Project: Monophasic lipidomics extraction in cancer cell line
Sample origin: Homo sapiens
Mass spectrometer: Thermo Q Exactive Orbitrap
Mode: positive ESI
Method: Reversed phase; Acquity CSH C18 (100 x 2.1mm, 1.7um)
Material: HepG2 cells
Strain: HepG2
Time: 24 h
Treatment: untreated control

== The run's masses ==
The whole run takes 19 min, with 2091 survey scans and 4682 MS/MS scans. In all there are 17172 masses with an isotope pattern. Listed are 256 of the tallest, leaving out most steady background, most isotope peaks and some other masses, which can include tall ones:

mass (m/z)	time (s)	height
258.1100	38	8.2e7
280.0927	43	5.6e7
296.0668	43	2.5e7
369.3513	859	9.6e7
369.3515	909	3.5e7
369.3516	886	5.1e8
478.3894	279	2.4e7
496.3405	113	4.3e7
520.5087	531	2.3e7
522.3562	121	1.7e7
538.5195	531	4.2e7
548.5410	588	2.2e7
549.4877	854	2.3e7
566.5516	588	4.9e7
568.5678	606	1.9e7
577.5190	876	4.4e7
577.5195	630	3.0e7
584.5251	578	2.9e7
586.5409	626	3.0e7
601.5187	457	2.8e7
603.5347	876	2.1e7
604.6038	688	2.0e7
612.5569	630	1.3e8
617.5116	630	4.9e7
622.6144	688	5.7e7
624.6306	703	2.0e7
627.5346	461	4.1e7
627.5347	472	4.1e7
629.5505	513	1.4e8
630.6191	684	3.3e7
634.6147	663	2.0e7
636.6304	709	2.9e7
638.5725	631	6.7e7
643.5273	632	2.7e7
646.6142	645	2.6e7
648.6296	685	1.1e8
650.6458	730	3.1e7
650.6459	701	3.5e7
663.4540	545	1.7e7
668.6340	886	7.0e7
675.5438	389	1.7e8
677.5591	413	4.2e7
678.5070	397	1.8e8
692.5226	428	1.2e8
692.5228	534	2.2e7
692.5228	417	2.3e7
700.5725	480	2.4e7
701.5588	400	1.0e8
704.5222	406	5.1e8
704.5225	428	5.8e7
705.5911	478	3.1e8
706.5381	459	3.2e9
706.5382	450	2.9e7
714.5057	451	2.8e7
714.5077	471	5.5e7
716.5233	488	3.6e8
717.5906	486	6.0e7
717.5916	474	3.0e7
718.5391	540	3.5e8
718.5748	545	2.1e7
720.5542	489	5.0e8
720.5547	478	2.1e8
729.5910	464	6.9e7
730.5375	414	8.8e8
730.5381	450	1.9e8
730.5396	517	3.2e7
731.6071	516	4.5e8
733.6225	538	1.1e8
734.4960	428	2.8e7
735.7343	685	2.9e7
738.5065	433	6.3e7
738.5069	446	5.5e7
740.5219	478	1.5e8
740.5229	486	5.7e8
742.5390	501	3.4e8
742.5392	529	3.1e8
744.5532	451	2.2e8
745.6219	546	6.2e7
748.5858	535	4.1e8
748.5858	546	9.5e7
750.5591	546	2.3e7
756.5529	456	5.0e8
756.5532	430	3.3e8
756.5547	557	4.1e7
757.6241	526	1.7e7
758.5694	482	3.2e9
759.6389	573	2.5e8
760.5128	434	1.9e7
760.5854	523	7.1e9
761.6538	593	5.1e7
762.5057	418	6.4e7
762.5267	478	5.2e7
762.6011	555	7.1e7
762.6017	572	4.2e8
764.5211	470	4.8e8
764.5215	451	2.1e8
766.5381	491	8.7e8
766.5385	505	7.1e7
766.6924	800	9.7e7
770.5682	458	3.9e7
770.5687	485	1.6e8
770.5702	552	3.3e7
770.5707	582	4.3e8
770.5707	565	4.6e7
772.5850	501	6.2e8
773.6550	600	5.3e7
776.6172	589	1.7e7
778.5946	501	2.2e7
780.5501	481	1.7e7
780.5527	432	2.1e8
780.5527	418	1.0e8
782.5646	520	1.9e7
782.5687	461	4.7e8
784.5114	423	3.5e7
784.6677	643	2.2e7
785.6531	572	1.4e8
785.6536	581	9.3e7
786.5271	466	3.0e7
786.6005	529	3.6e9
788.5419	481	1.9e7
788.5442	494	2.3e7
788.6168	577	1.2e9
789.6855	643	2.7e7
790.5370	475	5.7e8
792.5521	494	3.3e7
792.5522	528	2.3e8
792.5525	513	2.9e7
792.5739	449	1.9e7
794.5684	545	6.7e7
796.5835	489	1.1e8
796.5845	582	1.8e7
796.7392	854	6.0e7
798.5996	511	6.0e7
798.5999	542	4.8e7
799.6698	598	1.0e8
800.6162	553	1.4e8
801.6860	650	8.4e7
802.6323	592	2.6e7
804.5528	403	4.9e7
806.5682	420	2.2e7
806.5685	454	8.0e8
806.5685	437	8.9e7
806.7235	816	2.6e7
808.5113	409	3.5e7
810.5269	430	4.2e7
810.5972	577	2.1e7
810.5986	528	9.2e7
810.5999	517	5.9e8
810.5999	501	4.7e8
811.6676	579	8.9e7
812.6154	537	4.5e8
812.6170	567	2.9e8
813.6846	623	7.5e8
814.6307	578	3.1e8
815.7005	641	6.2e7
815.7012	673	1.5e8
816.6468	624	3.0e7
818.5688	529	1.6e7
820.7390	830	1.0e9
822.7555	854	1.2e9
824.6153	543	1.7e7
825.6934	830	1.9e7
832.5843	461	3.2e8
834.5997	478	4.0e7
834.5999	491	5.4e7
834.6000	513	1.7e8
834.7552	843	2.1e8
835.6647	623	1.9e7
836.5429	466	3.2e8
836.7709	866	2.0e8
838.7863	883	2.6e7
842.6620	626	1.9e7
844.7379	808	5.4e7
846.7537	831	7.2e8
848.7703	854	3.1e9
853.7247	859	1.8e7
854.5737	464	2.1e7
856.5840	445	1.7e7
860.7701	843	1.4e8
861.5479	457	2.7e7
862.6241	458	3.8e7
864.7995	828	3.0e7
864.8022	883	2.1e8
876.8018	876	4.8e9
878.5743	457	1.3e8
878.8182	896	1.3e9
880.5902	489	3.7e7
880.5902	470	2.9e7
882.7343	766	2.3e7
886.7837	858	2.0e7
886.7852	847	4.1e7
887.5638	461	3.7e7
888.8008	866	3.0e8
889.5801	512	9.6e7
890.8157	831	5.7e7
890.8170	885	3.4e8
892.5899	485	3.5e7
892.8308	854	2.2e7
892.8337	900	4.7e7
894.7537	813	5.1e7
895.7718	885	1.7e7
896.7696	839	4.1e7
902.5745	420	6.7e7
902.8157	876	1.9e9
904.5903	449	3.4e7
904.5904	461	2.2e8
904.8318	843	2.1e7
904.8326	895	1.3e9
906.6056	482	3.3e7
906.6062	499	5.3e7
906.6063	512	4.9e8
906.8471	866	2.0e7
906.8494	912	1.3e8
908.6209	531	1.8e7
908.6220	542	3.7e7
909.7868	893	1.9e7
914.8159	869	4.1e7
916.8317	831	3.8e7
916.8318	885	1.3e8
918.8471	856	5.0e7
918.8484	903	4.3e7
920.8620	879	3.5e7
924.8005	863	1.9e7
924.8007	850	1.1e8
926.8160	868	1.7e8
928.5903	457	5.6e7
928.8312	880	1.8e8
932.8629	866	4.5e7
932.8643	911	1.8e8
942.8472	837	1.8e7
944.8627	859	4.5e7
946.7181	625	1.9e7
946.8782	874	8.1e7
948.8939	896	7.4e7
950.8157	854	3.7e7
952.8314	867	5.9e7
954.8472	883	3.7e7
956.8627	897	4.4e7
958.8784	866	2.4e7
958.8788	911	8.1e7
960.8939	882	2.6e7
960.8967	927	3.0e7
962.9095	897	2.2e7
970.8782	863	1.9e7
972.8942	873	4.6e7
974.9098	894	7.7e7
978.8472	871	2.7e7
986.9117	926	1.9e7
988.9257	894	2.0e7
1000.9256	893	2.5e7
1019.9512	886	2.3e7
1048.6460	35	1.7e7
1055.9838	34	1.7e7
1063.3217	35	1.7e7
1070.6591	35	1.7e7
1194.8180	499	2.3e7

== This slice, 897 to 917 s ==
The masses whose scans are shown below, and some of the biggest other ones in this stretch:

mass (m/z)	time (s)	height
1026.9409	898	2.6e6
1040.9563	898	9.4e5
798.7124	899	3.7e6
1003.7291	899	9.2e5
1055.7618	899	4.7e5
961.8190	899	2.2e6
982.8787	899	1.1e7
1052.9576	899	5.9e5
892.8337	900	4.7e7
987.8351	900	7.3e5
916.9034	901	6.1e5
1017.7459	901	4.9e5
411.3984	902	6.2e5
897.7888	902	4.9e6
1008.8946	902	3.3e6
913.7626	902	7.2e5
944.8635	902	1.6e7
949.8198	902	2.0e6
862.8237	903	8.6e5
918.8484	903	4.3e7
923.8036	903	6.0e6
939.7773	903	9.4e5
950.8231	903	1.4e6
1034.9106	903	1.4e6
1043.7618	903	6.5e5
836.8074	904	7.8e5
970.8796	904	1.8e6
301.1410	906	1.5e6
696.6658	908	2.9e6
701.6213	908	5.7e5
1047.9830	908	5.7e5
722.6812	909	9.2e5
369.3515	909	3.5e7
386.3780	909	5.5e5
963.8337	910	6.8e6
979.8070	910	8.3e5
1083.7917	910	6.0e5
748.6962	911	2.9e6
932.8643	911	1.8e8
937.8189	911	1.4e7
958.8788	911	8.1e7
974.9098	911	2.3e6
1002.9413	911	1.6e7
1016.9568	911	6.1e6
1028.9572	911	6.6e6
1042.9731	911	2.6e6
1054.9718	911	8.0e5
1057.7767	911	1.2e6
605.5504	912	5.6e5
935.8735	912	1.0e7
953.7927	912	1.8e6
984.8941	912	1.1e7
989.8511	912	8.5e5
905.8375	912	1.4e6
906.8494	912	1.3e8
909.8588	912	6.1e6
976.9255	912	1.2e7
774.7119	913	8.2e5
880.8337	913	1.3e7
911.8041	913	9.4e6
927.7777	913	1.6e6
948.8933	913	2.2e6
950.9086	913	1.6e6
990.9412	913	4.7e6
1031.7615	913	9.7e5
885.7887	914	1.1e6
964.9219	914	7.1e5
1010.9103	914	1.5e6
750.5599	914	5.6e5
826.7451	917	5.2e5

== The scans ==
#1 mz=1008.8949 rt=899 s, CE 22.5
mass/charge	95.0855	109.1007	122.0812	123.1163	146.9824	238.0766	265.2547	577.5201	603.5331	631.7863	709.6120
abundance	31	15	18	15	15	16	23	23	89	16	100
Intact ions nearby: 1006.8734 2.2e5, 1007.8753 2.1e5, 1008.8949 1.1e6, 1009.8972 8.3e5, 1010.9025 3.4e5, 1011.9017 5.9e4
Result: Level 3: TG 62:6 | C65H114O6 | [M+NH4]+. Sum composition; the individual chains are not resolved.
Annotated peaks:
m/z 95.0855 C7H11+
m/z 109.1007 C8H13+
m/z 122.0812 C4H12NO3+
m/z 123.1163 C9H15+
m/z 238.0766 C19H10+•
m/z 577.5201 C37H69O4+
m/z 603.5331 C39H71O4+
m/z 709.6120 C47H81O4+

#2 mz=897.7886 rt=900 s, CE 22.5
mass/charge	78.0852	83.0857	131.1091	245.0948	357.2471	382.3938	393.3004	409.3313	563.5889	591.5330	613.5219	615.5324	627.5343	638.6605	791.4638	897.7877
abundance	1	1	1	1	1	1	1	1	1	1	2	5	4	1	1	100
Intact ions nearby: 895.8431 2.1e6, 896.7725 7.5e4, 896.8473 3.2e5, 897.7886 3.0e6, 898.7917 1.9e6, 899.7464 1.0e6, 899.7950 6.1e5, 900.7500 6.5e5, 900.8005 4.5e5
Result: Tentative composition C56H106NaO6+.
Annotated peaks:
m/z 83.0857 C6H11+
m/z 393.3004 C24H41O4+
m/z 409.3313 C25H45O4+
m/z 627.5343 C39H72NaO4+
m/z 897.7877 C56H106NaO6+ precursor

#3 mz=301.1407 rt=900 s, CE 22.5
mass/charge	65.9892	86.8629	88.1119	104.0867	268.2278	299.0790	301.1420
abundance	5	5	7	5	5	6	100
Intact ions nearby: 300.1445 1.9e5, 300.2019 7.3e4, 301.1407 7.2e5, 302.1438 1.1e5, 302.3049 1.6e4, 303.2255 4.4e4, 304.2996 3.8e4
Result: Composition C16H22NaO4+; not identified further. This ion alone may not settle the call.

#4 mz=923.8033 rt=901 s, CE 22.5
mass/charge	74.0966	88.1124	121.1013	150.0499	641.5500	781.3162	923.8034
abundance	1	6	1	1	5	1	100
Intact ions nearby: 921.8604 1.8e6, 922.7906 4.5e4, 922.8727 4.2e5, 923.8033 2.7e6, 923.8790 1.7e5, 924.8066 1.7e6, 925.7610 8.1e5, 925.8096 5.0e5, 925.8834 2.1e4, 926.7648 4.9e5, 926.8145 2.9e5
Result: Composition C58H108NaO6+; not identified further. This ion alone may not settle the call.

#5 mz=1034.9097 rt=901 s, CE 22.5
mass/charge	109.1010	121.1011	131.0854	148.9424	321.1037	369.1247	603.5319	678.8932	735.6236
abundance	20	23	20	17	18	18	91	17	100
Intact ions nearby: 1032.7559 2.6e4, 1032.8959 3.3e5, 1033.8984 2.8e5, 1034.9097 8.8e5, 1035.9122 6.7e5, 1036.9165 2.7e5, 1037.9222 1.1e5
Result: Tentative composition C67H120NO6+.

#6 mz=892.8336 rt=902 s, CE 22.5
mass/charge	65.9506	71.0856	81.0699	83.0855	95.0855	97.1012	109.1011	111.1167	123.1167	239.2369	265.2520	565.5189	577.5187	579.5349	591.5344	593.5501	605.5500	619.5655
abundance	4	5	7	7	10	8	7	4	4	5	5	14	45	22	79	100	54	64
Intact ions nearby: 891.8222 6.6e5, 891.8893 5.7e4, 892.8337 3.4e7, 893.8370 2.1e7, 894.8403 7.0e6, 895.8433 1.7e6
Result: Elutes with scan 2, and together they fit one molecule, C56H106O6, as [M+Na]+ there and [M+NH4]+ here. triacylglycerol; TG 53:1; C56H106O6; [M+NH4]+.
Annotated peaks:
m/z 71.0856 C5H11+
m/z 81.0699 C6H9+
m/z 83.0855 C6H11+
m/z 95.0855 C7H11+
m/z 97.1012 C7H13+
m/z 109.1011 C8H13+
m/z 111.1167 C8H15+
m/z 123.1167 C9H15+
m/z 239.2369 C16H31O+
m/z 265.2520 C18H33O+
m/z 565.5189 C36H69O4+
m/z 577.5187 C37H69O4+
m/z 579.5349 C37H71O4+
m/z 591.5344 C38H71O4+
m/z 593.5501 C38H73O4+
m/z 605.5500 C39H73O4+
m/z 619.5655 C40H75O4+

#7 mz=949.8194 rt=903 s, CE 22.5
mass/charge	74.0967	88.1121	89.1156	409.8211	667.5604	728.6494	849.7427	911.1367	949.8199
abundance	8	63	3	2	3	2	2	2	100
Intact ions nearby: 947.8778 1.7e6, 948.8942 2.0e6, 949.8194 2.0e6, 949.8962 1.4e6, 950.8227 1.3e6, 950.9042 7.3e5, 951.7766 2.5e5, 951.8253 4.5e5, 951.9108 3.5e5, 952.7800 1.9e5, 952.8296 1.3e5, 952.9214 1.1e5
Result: Composition C60H110NaO6+; not identified further. This ion alone may not settle the call.

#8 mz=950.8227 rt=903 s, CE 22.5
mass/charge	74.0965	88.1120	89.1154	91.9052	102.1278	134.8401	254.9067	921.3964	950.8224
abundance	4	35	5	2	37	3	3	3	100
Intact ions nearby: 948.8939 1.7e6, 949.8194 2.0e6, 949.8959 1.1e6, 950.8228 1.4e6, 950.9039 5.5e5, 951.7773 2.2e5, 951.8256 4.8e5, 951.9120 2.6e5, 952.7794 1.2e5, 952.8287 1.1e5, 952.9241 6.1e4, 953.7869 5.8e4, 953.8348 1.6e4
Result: Low-mass fragments fit 102.1278 C6H16N+, 88.1120 C5H14N+, 74.0965 C4H12N+.

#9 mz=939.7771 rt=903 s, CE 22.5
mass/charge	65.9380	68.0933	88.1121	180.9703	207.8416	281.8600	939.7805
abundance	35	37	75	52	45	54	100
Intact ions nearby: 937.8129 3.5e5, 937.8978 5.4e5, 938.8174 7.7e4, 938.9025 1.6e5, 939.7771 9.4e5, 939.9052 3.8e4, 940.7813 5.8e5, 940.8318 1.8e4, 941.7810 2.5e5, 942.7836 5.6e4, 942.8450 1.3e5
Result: Appears at about the same time as scan 4, and together they fit one molecule, C58H108O6, as [M+Na]+ there and [M+K]+ here. That would make the ion C58H108KO6+.

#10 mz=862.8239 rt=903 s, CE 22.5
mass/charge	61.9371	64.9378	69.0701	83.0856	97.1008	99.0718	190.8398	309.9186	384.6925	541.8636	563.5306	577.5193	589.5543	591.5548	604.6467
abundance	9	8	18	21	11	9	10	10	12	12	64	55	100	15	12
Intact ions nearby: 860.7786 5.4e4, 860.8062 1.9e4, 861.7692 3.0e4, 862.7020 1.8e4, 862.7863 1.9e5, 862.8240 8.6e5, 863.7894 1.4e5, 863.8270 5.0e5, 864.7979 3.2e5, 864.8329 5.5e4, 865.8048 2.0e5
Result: Tentative composition C55H108NO5+.
Annotated peaks:
m/z 69.0701 C5H9+
m/z 83.0856 C6H11+
m/z 97.1008 C7H13+
m/z 577.5193 C37H69O4+
m/z 589.5543 C39H73O3+

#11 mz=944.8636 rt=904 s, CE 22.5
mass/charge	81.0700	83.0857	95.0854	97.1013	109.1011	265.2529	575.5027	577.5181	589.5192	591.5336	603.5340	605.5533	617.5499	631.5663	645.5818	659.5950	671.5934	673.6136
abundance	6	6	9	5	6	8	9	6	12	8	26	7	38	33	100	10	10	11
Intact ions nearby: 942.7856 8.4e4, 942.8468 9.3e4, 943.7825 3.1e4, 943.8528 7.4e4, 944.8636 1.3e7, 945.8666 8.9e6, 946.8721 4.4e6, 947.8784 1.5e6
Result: [M+NH4]+ of TG 57:3, C60H110O6 (rule-based lipid annotation). Sum composition; the individual chains are not resolved.
Annotated peaks:
m/z 81.0700 C6H9+
m/z 83.0857 C6H11+
m/z 95.0854 C7H11+
m/z 97.1013 C7H13+
m/z 109.1011 C8H13+
m/z 265.2529 C18H33O+
m/z 575.5027 C37H67O4+
m/z 577.5181 C37H69O4+
m/z 589.5192 C38H69O4+
m/z 591.5336 C38H71O4+
m/z 603.5340 C39H71O4+
m/z 605.5533 C39H73O4+
m/z 617.5499 C40H73O4+
m/z 631.5663 C41H75O4+
m/z 645.5818 C42H77O4+
m/z 659.5950 C43H79O4+
m/z 671.5934 C44H79O4+
m/z 673.6136 C44H81O4+

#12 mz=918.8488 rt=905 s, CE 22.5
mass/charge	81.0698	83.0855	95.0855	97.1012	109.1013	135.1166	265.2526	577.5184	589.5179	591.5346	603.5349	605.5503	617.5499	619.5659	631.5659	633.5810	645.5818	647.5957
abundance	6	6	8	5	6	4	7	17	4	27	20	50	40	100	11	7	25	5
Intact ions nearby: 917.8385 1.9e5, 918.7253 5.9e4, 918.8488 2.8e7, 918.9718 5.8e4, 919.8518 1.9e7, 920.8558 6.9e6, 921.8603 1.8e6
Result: Appears at about the same time as scan 4, and the two masses fit one molecule, C58H108O6, as [M+Na]+ there and [M+NH4]+ here. Level 3: TG 55:2 | C58H108O6 | [M+NH4]+.
Annotated peaks:
m/z 81.0698 C6H9+
m/z 83.0855 C6H11+
m/z 95.0855 C7H11+
m/z 97.1012 C7H13+
m/z 109.1013 C8H13+
m/z 265.2526 C18H33O+
m/z 577.5184 C37H69O4+
m/z 589.5179 C38H69O4+
m/z 591.5346 C38H71O4+
m/z 603.5349 C39H71O4+
m/z 605.5503 C39H73O4+
m/z 617.5499 C40H73O4+
m/z 619.5659 C40H75O4+
m/z 631.5659 C41H75O4+
m/z 633.5810 C41H77O4+
m/z 645.5818 C42H77O4+
m/z 647.5957 C42H79O4+

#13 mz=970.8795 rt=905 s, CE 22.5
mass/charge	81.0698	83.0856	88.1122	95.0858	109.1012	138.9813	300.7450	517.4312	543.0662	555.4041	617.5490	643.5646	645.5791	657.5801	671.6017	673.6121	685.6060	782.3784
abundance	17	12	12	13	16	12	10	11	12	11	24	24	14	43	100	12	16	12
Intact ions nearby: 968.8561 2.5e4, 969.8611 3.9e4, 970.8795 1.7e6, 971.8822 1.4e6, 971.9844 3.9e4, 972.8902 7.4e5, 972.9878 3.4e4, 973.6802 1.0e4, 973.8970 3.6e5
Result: Composition C62H116NO6+; not identified further. Confidence 1.00. Likely class: Glycerolipids.
Annotated peaks:
m/z 81.0698 C6H9+
m/z 83.0856 C6H11+
m/z 95.0858 C7H11+
m/z 109.1012 C8H13+
m/z 617.5490 C40H73O4+
m/z 643.5646 C42H75O4+
m/z 645.5791 C42H77O4+
m/z 657.5801 C43H77O4+
m/z 673.6121 C44H81O4+

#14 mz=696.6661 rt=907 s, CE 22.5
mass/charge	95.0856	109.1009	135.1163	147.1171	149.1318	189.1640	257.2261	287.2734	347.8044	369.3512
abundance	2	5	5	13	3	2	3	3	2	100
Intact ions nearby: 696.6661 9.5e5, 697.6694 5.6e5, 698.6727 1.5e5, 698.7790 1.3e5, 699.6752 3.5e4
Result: Lipid: CE 20:1 (C47H82O2, [M+NH4]+). The chain is known only by its carbons and double bonds.
Annotated peaks:
m/z 109.1009 C8H13+
m/z 135.1163 C10H15+
m/z 147.1171 C11H15+
m/z 369.3512 C27H45+

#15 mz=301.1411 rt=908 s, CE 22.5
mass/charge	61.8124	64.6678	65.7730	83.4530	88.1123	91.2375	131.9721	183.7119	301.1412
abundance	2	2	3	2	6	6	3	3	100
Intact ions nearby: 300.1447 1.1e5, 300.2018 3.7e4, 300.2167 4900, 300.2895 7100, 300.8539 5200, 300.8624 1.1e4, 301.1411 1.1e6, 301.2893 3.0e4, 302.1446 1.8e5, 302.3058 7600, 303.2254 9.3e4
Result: Composition C16H22NaO4+; not identified further. This ion alone may not settle the call.

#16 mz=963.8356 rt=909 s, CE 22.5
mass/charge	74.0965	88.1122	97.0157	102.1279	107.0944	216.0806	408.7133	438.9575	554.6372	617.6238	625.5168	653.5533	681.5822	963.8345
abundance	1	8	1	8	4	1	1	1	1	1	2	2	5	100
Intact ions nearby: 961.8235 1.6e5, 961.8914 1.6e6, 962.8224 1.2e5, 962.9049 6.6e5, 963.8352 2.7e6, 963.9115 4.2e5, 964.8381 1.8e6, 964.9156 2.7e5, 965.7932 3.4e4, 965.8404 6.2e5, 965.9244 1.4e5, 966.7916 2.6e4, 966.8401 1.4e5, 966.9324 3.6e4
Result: Composition C61H112NaO6+; not identified further. This ion alone may not settle the call.

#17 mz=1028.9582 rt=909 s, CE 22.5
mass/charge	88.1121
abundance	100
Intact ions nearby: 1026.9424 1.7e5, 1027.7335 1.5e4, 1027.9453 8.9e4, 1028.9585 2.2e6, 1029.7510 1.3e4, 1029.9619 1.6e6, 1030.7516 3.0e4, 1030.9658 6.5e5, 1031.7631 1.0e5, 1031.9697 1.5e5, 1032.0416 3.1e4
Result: Tentative composition C66H126NO6+. Confidence 0.68.

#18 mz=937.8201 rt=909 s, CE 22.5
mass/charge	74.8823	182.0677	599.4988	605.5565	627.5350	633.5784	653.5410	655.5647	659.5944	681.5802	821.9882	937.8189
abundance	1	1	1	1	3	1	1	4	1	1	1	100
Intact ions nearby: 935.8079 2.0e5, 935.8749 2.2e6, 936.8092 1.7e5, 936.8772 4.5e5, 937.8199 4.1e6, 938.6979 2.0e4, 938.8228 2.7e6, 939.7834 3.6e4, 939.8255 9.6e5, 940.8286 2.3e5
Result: Ion C59H110NaO6+, likely [M+Na]+ of C59H110O6; structure open. Confidence 0.81.
Annotated peaks:
m/z 599.4988 C37H68NaO4+
m/z 681.5802 C43H78NaO4+
m/z 937.8189 C59H110NaO6+ precursor

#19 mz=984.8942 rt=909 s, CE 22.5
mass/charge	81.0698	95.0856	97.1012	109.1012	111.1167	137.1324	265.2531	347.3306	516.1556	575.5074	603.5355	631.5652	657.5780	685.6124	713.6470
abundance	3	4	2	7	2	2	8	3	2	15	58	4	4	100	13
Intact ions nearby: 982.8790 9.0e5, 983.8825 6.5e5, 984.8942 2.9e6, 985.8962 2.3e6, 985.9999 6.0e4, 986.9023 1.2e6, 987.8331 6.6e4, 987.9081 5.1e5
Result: Level 3: TG 60:4 | C63H114O6 | [M+NH4]+.
Annotated peaks:
m/z 109.1012 C8H13+
m/z 265.2531 C18H33O+
m/z 603.5355 C39H71O4+
m/z 685.6124 C45H81O4+
m/z 713.6470 C47H85O4+

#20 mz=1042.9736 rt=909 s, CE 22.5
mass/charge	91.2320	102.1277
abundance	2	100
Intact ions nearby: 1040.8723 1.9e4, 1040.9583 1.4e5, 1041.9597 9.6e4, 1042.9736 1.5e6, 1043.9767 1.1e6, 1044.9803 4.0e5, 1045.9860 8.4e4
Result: Tentative composition C67H128NO6+. Confidence 0.74.

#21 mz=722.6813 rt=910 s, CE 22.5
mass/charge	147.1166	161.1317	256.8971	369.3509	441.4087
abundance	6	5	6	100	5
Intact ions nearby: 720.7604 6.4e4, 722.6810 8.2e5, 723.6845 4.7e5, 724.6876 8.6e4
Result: CE 22:2, C49H84O2, [M+NH4]+; cholesteryl ester by its class-specific fragments. Double-bond position and branching are not determined.
Annotated peaks:
m/z 147.1166 C11H15+
m/z 161.1317 C12H17+
m/z 369.3509 C27H45+
m/z 441.4087 C31H53O+

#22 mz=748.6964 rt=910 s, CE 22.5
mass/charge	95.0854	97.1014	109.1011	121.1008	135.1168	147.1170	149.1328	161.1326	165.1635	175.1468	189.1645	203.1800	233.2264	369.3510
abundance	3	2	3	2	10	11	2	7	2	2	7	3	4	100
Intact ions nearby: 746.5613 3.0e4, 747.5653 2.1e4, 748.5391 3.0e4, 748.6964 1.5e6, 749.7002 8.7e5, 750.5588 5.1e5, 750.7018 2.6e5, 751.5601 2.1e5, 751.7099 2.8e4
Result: Level 3: CE 24:3 | C51H86O2 | [M+NH4]+.
Annotated peaks:
m/z 135.1168 C10H15+
m/z 147.1170 C11H15+
m/z 161.1326 C12H17+
m/z 189.1645 C14H21+
m/z 369.3510 C27H45+

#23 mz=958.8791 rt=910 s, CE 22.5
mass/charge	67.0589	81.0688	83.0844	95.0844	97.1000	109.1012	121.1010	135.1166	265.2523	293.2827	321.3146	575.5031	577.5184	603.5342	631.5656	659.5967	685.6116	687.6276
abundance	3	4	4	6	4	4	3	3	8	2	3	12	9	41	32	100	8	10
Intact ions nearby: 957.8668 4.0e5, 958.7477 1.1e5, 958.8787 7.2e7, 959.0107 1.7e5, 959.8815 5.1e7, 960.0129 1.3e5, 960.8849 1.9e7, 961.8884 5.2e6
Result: Appears at about the same time as scan 16, and the two masses fit one molecule, C61H112O6, as [M+Na]+ there and [M+NH4]+ here. Lipid: TG 58:3 (C61H112O6, [M+NH4]+).
Annotated peaks:
m/z 265.2523 C18H33O+
m/z 575.5031 C37H67O4+
m/z 577.5184 C37H69O4+
m/z 603.5342 C39H71O4+
m/z 631.5656 C41H75O4+
m/z 659.5967 C43H79O4+
m/z 685.6116 C45H81O4+
m/z 687.6276 C45H83O4+

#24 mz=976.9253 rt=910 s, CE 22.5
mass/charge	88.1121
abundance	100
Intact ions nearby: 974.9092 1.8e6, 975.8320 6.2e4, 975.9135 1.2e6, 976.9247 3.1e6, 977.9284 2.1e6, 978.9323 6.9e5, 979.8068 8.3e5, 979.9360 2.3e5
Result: Tentative composition C62H122NO6+. This scan alone may not settle the call. Confidence 0.72.

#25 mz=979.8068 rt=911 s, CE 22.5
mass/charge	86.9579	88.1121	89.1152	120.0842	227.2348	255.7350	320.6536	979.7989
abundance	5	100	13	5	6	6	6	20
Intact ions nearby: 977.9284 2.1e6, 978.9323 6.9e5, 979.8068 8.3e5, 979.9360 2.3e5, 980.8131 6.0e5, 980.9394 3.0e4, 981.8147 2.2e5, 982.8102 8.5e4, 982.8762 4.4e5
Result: Elutes with scan 23, and the two masses fit one molecule, C61H112O6, as [M+NH4]+ there and [M+K]+ here. So this ion is probably C61H112KO6+.

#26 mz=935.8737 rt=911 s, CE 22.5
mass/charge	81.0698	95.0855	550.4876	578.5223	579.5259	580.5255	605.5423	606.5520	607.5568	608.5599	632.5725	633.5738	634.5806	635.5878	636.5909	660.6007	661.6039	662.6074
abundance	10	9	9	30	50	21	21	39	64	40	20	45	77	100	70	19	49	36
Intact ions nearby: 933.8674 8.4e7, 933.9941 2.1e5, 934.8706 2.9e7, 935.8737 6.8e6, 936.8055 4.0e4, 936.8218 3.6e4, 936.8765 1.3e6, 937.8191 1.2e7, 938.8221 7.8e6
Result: Composition C58H115N2O6+; not identified further. This ion alone may not settle the call. Confidence 0.98.
Annotated peaks:
m/z 81.0698 C6H9+
m/z 95.0855 C7H11+
m/z 608.5599 C38H74NO4+
m/z 633.5738 C36H77N2O6+
m/z 634.5806 C40H76NO4+
m/z 636.5909 C40H78NO4+
m/z 661.6039 C42H79NO4+•
m/z 662.6074 C42H80NO4+

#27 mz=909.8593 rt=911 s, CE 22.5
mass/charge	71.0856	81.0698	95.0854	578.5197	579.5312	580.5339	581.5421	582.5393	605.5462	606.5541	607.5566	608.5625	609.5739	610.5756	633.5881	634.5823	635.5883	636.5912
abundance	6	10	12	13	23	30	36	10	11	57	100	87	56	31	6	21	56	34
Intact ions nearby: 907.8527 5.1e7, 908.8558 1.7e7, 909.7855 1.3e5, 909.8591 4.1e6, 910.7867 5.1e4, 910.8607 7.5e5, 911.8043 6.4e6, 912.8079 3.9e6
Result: Composition C56H113N2O6+; not identified further. This ion alone may not settle the call. Confidence 0.98.
Annotated peaks:
m/z 71.0856 C5H11+
m/z 81.0698 C6H9+
m/z 95.0854 C7H11+
m/z 579.5312 C37H71O4+
m/z 605.5462 C34H73N2O6+
m/z 608.5625 C38H74NO4+
m/z 610.5756 C38H76NO4+
m/z 636.5912 C40H78NO4+

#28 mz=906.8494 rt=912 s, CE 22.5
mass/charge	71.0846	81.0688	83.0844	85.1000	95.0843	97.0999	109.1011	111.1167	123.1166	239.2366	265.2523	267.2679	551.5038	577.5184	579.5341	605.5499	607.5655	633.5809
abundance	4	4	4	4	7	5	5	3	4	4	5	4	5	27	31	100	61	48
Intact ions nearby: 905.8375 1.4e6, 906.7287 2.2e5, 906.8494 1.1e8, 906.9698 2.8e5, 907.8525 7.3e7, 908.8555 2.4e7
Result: Lipid: TG 54:1 (C57H108O6, [M+NH4]+). Only the total of carbons and double bonds is known.
Annotated peaks:
m/z 71.0846 C5H11+
m/z 109.1011 C8H13+
m/z 239.2366 C16H31O+
m/z 265.2523 C18H33O+
m/z 551.5038 C35H67O4+
m/z 577.5184 C37H69O4+
m/z 579.5341 C37H71O4+
m/z 605.5499 C39H73O4+
m/z 607.5655 C39H75O4+
m/z 633.5809 C41H77O4+

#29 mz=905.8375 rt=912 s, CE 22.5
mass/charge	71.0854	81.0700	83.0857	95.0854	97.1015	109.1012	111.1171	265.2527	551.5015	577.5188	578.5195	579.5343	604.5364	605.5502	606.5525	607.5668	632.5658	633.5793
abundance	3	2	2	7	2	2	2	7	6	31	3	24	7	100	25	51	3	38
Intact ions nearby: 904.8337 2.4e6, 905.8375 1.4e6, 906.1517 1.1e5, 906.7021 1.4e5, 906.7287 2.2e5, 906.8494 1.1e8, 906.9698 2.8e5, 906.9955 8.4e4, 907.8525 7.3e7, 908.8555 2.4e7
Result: Tentative composition C57H110NO6+.

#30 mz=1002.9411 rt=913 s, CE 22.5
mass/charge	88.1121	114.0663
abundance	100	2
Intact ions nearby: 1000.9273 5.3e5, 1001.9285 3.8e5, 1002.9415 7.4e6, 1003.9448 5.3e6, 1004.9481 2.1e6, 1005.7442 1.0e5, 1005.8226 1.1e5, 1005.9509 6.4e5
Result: Tentative composition C64H124NO6+. This scan alone may not settle the call. Confidence 0.74.

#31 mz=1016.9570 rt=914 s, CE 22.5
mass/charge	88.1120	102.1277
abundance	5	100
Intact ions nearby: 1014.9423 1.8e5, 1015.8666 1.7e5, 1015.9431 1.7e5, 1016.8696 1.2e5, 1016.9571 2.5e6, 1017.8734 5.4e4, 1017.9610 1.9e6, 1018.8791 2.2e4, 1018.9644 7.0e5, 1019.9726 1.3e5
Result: Tentative composition C65H126NO6+. Confidence 0.61.

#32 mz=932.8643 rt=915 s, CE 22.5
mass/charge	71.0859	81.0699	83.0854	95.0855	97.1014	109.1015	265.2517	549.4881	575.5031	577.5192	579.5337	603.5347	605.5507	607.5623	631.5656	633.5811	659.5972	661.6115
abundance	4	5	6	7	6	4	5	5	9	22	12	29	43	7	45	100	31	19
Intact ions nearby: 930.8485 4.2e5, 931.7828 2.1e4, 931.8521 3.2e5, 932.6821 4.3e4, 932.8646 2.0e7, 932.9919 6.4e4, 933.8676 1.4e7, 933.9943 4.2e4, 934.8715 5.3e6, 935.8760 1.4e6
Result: Comes out with scan 18, and the two masses fit one molecule, C59H110O6, as [M+Na]+ there and [M+NH4]+ here. triacylglycerol; TG 56:2; C59H110O6; [M+NH4]+.
Annotated peaks:
m/z 71.0859 C5H11+
m/z 81.0699 C6H9+
m/z 83.0854 C6H11+
m/z 95.0855 C7H11+
m/z 97.1014 C7H13+
m/z 109.1015 C8H13+
m/z 265.2517 C18H33O+
m/z 549.4881 C35H65O4+
m/z 575.5031 C37H67O4+
m/z 577.5192 C37H69O4+
m/z 579.5337 C37H71O4+
m/z 603.5347 C39H71O4+
m/z 605.5507 C39H73O4+
m/z 607.5623 C39H75O4+
m/z 631.5656 C41H75O4+
m/z 633.5811 C41H77O4+
m/z 659.5972 C43H79O4+
m/z 661.6115 C43H81O4+

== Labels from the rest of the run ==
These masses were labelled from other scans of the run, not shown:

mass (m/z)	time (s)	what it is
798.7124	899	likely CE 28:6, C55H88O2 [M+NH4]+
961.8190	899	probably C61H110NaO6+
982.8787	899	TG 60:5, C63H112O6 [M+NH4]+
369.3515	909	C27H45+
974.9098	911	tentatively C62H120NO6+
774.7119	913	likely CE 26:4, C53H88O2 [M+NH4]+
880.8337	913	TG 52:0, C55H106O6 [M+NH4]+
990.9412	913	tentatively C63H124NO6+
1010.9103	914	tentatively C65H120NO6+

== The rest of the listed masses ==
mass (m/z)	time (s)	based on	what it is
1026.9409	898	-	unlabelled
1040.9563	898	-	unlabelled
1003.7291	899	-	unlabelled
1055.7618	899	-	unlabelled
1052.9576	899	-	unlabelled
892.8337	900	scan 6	TG 53:1, C56H106O6 [M+NH4]+
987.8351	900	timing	probably [M+Na]+ of the molecule that gives 982.8787 (TG 60:5)
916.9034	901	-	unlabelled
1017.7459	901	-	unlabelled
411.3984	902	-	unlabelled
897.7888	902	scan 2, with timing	probably [M+Na]+ of the molecule that gives 892.8337 (TG 53:1)
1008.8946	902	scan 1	TG 62:6, C65H114O6 [M+NH4]+
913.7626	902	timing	probably [M+K]+ of the molecule that gives 892.8337 (TG 53:1)
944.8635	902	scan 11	TG 57:3, C60H110O6 [M+NH4]+
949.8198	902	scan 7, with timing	probably [M+Na]+ of the molecule that gives 944.8635 (TG 57:3)
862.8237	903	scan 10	tentatively C55H108NO5+
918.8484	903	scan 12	TG 55:2, C58H108O6 [M+NH4]+
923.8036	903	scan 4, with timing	probably [M+Na]+ of the molecule that gives 918.8484 (TG 55:2)
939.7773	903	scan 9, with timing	probably [M+K]+ of the molecule that gives 918.8484 (TG 55:2)
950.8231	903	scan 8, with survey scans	probably an isotope peak of 949.8198
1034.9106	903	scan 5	tentatively C67H120NO6+
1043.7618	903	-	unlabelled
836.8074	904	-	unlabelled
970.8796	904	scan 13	C62H116NO6+
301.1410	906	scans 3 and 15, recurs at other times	probably C16H22NaO4+ (perhaps background, or a peak's tail)
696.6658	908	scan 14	CE 20:1, C47H82O2 [M+NH4]+
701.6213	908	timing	probably [M+Na]+ of the molecule that gives 696.6658 (CE 20:1)
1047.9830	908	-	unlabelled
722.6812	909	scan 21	CE 22:2, C49H84O2 [M+NH4]+
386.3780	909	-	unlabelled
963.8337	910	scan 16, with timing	probably [M+Na]+ of the molecule that gives 958.8788 (TG 58:3)
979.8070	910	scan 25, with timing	probably [M+K]+ of the molecule that gives 958.8788 (TG 58:3)
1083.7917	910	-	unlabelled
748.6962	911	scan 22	CE 24:3, C51H86O2 [M+NH4]+
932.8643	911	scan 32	TG 56:2, C59H110O6 [M+NH4]+
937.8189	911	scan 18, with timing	probably [M+Na]+ of the molecule that gives 932.8643 (TG 56:2)
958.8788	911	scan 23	TG 58:3, C61H112O6 [M+NH4]+
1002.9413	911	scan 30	tentatively C64H124NO6+
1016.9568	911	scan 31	tentatively C65H126NO6+
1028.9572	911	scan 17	tentatively C66H126NO6+
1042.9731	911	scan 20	tentatively C67H128NO6+
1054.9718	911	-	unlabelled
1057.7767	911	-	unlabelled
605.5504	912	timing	probably an in-source fragment of the molecule that gives 932.8643 (TG 56:2)
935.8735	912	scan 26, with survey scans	probably an isotope peak of 932.8643, and not the ion that its scan alone suggests
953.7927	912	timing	probably [M+K]+ of the molecule that gives 932.8643 (TG 56:2)
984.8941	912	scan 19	TG 60:4, C63H114O6 [M+NH4]+
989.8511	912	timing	probably [M+Na]+ of the molecule that gives 984.8941 (TG 60:4)
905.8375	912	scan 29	perhaps an isotope peak of C57H110NO6+
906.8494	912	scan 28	TG 54:1, C57H108O6 [M+NH4]+
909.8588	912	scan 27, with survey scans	probably an isotope peak of 906.8494, and not the ion that its scan alone suggests
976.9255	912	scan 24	tentatively C62H122NO6+
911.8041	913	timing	probably [M+Na]+ of the molecule that gives 906.8494 (TG 54:1)
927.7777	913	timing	probably [M+K]+ of the molecule that gives 906.8494 (TG 54:1)
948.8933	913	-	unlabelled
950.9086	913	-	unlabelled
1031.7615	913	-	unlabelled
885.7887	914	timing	probably [M+Na]+ of the molecule that gives 880.8337 (TG 52:0)
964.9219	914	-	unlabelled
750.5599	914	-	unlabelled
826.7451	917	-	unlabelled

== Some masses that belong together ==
- At 899 s, 2 masses probably come from one molecule, TG 60:5 (C63H112O6): 982.8787 [M+NH4]+ and 987.8351 [M+Na]+.
- At 900 s, 3 masses probably come from one molecule, TG 53:1 (C56H106O6): 892.8337 [M+NH4]+, 897.7888 [M+Na]+ and 913.7626 [M+K]+.
- At 902 s, 2 masses probably come from one molecule, TG 57:3 (C60H110O6): 944.8635 [M+NH4]+ and 949.8198 [M+Na]+.
- At 903 s, 3 masses probably come from one molecule, TG 55:2 (C58H108O6): 918.8484 [M+NH4]+, 923.8036 [M+Na]+ and 939.7773 [M+K]+.
- At 908 s, 2 masses probably come from one molecule, CE 20:1 (C47H82O2): 696.6658 [M+NH4]+ and 701.6213 [M+Na]+.
- At 911 s, 4 masses probably come from one molecule, TG 56:2 (C59H110O6): 932.8643 [M+NH4]+, 937.8189 [M+Na]+, 953.7927 [M+K]+ and 605.5504 fragment.
- At 911 s, 3 masses probably come from one molecule, TG 58:3 (C61H112O6): 958.8788 [M+NH4]+, 963.8337 [M+Na]+ and 979.8070 [M+K]+.
- At 912 s, 2 masses probably come from one molecule, TG 60:4 (C63H114O6): 984.8941 [M+NH4]+ and 989.8511 [M+Na]+.
- At 912 s, 3 masses probably come from one molecule, TG 54:1 (C57H108O6): 906.8494 [M+NH4]+, 911.8041 [M+Na]+ and 927.7777 [M+K]+.
- At 913 s, 2 masses probably come from one molecule, TG 52:0 (C55H106O6): 880.8337 [M+NH4]+ and 885.7887 [M+Na]+.